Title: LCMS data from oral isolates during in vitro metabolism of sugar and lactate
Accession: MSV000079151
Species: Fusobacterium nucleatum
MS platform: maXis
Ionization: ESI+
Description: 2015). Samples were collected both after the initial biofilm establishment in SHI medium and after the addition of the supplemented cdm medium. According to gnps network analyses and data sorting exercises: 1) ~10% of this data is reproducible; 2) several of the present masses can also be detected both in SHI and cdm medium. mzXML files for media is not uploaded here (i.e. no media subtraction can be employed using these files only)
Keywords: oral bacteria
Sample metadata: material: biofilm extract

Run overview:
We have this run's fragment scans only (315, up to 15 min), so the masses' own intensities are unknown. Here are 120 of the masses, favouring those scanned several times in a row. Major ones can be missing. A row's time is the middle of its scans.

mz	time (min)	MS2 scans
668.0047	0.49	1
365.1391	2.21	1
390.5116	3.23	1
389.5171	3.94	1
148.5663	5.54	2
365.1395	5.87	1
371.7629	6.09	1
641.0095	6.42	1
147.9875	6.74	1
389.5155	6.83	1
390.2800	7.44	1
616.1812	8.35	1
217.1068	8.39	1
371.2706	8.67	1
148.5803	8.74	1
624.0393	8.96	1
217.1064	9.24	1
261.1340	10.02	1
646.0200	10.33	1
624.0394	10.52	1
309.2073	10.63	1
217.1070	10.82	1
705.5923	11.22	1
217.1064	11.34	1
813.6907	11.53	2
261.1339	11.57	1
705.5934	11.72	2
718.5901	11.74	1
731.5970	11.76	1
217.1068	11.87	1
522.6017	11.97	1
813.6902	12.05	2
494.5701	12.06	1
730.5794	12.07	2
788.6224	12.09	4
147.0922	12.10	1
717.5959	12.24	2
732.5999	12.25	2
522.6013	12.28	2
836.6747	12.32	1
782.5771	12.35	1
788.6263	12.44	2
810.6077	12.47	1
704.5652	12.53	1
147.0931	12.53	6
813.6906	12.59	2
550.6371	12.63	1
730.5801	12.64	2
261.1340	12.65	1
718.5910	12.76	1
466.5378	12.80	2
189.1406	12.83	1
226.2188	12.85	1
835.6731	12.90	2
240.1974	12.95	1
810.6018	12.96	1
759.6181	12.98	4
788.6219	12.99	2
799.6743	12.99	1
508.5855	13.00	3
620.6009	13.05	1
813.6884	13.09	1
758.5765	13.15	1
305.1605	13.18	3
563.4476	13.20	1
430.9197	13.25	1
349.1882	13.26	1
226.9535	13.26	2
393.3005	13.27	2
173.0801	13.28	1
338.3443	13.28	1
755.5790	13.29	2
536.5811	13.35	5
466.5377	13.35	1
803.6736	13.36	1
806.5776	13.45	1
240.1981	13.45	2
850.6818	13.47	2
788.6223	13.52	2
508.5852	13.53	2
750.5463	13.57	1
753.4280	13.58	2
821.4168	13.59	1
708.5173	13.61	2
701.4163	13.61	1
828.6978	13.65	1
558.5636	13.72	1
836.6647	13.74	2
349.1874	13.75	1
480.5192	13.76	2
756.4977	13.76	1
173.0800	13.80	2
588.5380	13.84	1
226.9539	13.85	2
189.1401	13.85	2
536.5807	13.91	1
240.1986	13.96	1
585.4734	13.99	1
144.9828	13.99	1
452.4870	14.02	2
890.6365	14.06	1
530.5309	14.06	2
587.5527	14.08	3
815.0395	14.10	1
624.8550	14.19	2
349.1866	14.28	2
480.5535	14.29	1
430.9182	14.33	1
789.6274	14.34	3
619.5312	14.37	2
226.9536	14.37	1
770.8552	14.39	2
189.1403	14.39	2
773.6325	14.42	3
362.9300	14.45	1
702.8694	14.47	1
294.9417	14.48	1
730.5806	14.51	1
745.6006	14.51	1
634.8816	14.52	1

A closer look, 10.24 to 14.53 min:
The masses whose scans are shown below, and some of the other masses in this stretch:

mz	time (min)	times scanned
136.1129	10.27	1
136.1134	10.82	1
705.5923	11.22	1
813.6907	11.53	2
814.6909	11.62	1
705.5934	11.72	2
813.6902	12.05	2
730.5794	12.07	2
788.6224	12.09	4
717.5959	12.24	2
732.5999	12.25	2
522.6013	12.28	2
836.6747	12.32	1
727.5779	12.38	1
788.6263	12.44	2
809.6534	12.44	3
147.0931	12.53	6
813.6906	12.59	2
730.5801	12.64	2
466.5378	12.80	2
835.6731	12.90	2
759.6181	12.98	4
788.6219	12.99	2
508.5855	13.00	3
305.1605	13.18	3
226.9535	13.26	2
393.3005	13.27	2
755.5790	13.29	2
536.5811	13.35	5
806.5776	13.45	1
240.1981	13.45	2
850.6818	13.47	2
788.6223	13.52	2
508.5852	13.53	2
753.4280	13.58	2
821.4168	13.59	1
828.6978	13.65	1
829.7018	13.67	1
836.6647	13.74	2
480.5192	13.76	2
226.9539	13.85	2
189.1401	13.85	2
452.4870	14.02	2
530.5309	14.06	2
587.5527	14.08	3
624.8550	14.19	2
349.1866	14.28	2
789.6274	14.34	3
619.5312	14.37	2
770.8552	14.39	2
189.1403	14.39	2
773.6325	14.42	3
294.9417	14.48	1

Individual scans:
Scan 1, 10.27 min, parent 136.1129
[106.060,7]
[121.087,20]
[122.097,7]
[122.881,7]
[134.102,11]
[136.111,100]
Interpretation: Ion formula C9H14N+; adduct and structure open. Confidence 1.00.

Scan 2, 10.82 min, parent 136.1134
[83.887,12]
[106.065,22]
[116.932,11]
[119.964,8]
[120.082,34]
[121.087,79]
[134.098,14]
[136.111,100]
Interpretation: Fragment formulas: 120.082 C8H10N+, 106.065 C7H8N+. Ion formula C9H14N+; adduct and structure open. Confidence 1.00. Likely class: Pyridines and derivatives.

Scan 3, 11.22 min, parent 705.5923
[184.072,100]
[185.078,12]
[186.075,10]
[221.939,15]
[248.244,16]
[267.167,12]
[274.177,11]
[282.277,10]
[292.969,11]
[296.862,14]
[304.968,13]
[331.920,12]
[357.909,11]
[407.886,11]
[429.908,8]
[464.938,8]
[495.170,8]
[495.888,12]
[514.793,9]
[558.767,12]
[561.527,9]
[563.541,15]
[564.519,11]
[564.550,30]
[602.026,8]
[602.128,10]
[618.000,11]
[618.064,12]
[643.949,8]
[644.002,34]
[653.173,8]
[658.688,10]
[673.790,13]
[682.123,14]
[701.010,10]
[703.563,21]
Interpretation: Fragments: 282.277 C18H36NO+, 184.072 C5H15NO4P+. sphingomyelin; SM 34:0;O2; C39H81N2O6P; [M+H]+. Only the total of carbons and double bonds is known.

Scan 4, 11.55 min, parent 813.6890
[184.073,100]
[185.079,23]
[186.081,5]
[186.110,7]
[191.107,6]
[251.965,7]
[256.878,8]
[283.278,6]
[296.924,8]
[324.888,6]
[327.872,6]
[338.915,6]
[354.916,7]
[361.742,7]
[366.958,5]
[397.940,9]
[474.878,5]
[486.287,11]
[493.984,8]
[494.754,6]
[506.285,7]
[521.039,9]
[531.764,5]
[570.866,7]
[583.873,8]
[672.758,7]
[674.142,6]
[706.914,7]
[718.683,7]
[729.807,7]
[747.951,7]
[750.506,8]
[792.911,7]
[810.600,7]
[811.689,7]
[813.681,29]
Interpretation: Fragment formulas: 191.107 C12H15O2+, 186.110 C9H16NO3+, 184.073 C5H15NO4P+. Lipid: SM 42:2;O2 (C47H93N2O6P, [M+H]+).

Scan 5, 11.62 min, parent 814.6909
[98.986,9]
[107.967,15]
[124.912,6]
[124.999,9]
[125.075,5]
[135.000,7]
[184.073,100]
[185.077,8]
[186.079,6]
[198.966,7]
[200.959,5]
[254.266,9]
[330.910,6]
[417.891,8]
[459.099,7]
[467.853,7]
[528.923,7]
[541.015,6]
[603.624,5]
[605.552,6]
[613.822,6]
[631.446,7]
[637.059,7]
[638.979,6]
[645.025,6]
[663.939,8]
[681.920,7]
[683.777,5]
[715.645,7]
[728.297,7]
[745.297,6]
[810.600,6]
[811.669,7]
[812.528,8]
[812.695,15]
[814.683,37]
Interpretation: Ion formula probably C47H94N2O6P+. The selected precursor is its M+1 isotope peak. Confidence 0.58.

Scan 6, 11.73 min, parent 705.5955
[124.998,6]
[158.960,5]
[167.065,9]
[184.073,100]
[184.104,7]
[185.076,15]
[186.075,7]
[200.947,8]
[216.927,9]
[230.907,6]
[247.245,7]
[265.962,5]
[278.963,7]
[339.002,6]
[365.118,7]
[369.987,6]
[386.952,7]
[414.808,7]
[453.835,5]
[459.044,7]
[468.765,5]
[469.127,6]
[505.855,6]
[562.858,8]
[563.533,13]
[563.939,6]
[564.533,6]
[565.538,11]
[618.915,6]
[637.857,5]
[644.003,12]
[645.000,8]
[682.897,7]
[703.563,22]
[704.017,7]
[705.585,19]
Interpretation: Fragments are those of a sphingomyelin. Mass fits SM 34:0;O2, C39H81N2O6P, as [M+H]+.

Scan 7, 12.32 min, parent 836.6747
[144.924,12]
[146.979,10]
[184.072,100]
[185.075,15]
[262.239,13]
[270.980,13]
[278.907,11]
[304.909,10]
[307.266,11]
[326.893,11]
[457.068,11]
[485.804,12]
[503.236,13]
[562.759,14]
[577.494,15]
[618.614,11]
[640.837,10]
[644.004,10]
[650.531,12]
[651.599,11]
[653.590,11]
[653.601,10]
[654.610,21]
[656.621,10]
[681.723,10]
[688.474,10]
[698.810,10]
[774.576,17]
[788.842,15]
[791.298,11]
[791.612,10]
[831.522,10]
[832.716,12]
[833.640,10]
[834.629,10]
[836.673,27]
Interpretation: Ion formula probably C49H92N2O6P+. The selected precursor is its M+1 isotope peak.

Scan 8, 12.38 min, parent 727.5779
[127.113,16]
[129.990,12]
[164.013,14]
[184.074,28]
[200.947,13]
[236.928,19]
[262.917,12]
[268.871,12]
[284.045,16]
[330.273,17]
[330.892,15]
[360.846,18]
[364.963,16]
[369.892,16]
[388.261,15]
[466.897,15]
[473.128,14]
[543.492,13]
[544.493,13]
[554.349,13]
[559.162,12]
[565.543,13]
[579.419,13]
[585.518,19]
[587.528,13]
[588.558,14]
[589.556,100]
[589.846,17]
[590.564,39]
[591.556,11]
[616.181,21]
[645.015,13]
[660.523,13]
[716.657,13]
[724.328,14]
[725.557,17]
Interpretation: Ion formula probably C39H81N2NaO6P+. This ion alone may not settle the call.

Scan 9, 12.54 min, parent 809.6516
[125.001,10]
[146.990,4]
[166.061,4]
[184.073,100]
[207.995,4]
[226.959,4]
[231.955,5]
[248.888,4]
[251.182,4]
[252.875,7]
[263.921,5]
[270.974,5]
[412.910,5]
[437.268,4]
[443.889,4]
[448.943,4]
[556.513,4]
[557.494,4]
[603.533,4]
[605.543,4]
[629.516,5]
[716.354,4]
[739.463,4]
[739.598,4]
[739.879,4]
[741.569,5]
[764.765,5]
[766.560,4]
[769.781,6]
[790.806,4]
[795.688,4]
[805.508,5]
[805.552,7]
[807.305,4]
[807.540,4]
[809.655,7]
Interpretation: Ion formula probably C47H90N2O6P+. Confidence 0.64.

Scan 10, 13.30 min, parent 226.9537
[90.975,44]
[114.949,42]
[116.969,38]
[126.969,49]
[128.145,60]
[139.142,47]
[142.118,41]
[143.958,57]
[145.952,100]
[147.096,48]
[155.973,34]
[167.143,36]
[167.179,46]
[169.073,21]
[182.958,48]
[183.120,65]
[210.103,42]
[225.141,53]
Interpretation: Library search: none. No confident formula.

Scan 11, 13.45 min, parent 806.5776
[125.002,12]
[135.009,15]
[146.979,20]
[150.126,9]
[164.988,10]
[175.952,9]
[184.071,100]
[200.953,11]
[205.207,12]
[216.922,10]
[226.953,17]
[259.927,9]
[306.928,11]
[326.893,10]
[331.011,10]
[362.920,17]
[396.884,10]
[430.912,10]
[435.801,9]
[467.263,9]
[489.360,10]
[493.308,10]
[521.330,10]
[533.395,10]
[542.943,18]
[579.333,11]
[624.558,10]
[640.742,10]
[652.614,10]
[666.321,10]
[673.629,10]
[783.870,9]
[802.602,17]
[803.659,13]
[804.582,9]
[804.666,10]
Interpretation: Peaks explained: 533.395 C29H58O6P+, 493.308 C28H46O5P+, 489.360 C30H49O5+, 184.071 C5H15NO4P+. A weak lead: PC 38:6, C46H80NO8P, [M+H]+.

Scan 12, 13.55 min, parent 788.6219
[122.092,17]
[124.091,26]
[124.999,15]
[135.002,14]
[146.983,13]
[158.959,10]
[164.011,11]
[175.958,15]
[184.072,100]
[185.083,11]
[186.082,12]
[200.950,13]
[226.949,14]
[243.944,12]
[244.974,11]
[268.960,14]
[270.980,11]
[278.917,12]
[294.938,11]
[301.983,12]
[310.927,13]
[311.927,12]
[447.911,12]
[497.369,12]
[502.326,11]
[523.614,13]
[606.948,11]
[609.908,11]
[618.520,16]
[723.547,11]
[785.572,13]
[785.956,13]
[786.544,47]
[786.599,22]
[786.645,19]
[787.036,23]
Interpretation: Assigned product ions: 618.520 C35H73NO5P+, 184.072 C5H15NO4P+, 124.999 C2H6O4P+. Ion C44H87NO8P+, likely [M+H]+ of C44H86NO8P; structure open.

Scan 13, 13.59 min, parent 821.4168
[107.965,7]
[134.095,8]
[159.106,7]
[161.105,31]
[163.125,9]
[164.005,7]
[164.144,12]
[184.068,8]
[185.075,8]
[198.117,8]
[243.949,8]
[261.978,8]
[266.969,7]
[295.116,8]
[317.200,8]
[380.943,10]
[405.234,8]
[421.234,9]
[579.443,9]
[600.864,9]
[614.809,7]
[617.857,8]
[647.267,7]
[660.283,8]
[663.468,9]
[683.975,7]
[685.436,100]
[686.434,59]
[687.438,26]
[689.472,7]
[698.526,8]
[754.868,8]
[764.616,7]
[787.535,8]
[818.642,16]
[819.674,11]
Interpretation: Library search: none. No confident formula. Small ions: 164.144 C11H18N+.

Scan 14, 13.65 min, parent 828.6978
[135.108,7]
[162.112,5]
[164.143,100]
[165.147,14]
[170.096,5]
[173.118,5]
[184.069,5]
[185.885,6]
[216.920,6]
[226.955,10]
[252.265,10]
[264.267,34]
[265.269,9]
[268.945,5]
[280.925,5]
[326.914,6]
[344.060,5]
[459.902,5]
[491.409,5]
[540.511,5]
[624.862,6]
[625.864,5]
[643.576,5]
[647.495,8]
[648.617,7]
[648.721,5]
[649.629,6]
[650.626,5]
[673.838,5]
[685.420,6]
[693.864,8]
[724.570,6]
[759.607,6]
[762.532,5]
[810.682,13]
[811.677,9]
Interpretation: Assigned ions: 264.267 C18H34N+, 164.143 C11H18N+. Likely the lipid HexCer 42:1;O3 (C48H93NO9, [M+H]+). Confidence 0.74.

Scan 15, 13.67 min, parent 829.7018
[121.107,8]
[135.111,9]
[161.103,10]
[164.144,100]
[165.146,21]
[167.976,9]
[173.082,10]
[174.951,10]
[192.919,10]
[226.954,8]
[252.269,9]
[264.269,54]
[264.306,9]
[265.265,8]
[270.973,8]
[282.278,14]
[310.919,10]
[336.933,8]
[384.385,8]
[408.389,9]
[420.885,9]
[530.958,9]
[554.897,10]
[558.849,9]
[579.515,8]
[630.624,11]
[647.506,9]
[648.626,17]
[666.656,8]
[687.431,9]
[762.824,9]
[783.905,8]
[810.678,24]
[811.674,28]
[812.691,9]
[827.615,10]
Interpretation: A weak lead: HexCer 42:1;O3, C48H93NO9, [M+H]+. The selected precursor is its M+1 isotope peak. Confidence 0.58.

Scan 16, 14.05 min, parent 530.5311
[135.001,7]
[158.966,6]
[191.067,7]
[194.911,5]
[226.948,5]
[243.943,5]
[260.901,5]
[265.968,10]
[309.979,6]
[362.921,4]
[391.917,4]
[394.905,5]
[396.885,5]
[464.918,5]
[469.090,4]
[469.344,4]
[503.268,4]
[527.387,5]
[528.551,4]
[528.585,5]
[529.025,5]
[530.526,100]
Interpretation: Ion formula probably C34H69NNaO+. This ion alone may not settle the call.

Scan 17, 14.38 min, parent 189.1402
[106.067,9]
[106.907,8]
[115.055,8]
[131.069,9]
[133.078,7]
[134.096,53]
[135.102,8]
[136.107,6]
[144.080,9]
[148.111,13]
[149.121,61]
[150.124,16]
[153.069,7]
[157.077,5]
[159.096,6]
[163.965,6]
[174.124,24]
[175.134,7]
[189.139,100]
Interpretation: Fragments: 148.111 C10H14N+, 144.080 C10H10N+, 134.096 C9H12N+. Ion C12H17N2+, likely [M+H]+ of C12H16N2; structure open. Confidence 0.85.

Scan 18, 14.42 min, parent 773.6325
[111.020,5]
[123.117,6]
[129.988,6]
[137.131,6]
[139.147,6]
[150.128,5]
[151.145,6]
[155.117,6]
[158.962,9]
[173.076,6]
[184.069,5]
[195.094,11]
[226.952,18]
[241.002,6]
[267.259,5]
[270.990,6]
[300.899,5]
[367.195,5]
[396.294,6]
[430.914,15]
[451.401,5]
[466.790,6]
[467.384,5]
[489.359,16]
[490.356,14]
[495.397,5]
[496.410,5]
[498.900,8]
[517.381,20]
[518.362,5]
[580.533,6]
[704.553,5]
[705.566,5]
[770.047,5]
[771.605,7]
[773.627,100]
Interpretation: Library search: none. No confident formula. Losses from the precursor: C5H8 to 705.566. Small ions: 150.128 C10H16N+, 139.147 C10H19+, 123.117 C9H15+.

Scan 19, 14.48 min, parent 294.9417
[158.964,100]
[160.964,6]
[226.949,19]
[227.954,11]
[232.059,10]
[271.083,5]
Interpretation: Reads as salt cluster ion. Confidence 0.94.

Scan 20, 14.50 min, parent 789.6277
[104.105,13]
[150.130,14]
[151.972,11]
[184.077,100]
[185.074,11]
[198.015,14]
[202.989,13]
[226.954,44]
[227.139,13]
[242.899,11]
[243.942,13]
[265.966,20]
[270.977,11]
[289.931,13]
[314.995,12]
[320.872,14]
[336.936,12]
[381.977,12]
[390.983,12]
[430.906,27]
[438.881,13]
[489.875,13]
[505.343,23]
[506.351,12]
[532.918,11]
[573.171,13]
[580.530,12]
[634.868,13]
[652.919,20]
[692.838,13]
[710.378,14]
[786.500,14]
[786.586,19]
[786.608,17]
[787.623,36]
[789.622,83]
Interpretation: Ion formula probably C44H87NO8P+. The selected precursor is its M+1 isotope peak.

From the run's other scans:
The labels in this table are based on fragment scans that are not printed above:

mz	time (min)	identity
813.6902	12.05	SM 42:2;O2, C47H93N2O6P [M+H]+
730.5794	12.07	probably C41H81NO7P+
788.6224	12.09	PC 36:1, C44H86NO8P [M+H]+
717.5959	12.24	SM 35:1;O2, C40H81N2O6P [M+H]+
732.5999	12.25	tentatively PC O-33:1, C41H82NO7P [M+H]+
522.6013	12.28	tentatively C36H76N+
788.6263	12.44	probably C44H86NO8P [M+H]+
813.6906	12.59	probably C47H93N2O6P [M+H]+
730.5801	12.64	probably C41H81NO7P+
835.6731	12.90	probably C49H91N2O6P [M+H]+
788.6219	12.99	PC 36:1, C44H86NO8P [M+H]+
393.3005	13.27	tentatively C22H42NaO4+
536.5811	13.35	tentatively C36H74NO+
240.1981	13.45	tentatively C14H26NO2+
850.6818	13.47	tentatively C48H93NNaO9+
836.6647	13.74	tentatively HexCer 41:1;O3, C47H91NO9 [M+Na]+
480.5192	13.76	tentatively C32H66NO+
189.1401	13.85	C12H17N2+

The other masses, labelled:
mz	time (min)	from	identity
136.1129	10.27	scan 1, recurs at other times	C9H14N+ (perhaps background, or a peak's tail)
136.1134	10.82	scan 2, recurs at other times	C9H14N+ (perhaps background, or a peak's tail)
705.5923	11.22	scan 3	SM 34:0;O2, C39H81N2O6P [M+H]+
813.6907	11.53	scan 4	SM 42:2;O2, C47H93N2O6P [M+H]+
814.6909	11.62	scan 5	perhaps an isotope peak of C47H94N2O6P+
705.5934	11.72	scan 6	SM 34:0;O2, C39H81N2O6P [M+H]+
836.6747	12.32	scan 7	perhaps an isotope peak of C49H92N2O6P+
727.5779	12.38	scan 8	tentatively C39H81N2NaO6P+
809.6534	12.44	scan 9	tentatively C47H90N2O6P+
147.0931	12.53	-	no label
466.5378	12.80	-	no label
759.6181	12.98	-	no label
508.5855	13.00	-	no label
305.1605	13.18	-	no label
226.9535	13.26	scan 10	no label
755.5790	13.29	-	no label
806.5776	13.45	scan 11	tentatively PC 38:6, C46H80NO8P [M+H]+
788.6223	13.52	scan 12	probably C44H86NO8P [M+H]+
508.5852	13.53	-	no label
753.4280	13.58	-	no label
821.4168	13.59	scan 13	no label
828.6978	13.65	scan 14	likely HexCer 42:1;O3, C48H93NO9 [M+H]+
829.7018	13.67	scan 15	perhaps an isotope peak of C48H94NO9+
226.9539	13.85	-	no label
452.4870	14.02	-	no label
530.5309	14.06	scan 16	tentatively C34H69NNaO+
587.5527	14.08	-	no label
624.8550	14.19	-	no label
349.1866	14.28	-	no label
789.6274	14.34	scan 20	perhaps an isotope peak of C44H87NO8P+
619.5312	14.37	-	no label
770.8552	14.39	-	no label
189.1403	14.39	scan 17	probably C12H16N2 [M+H]+
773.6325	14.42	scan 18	no label
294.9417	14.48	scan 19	probably a salt cluster ion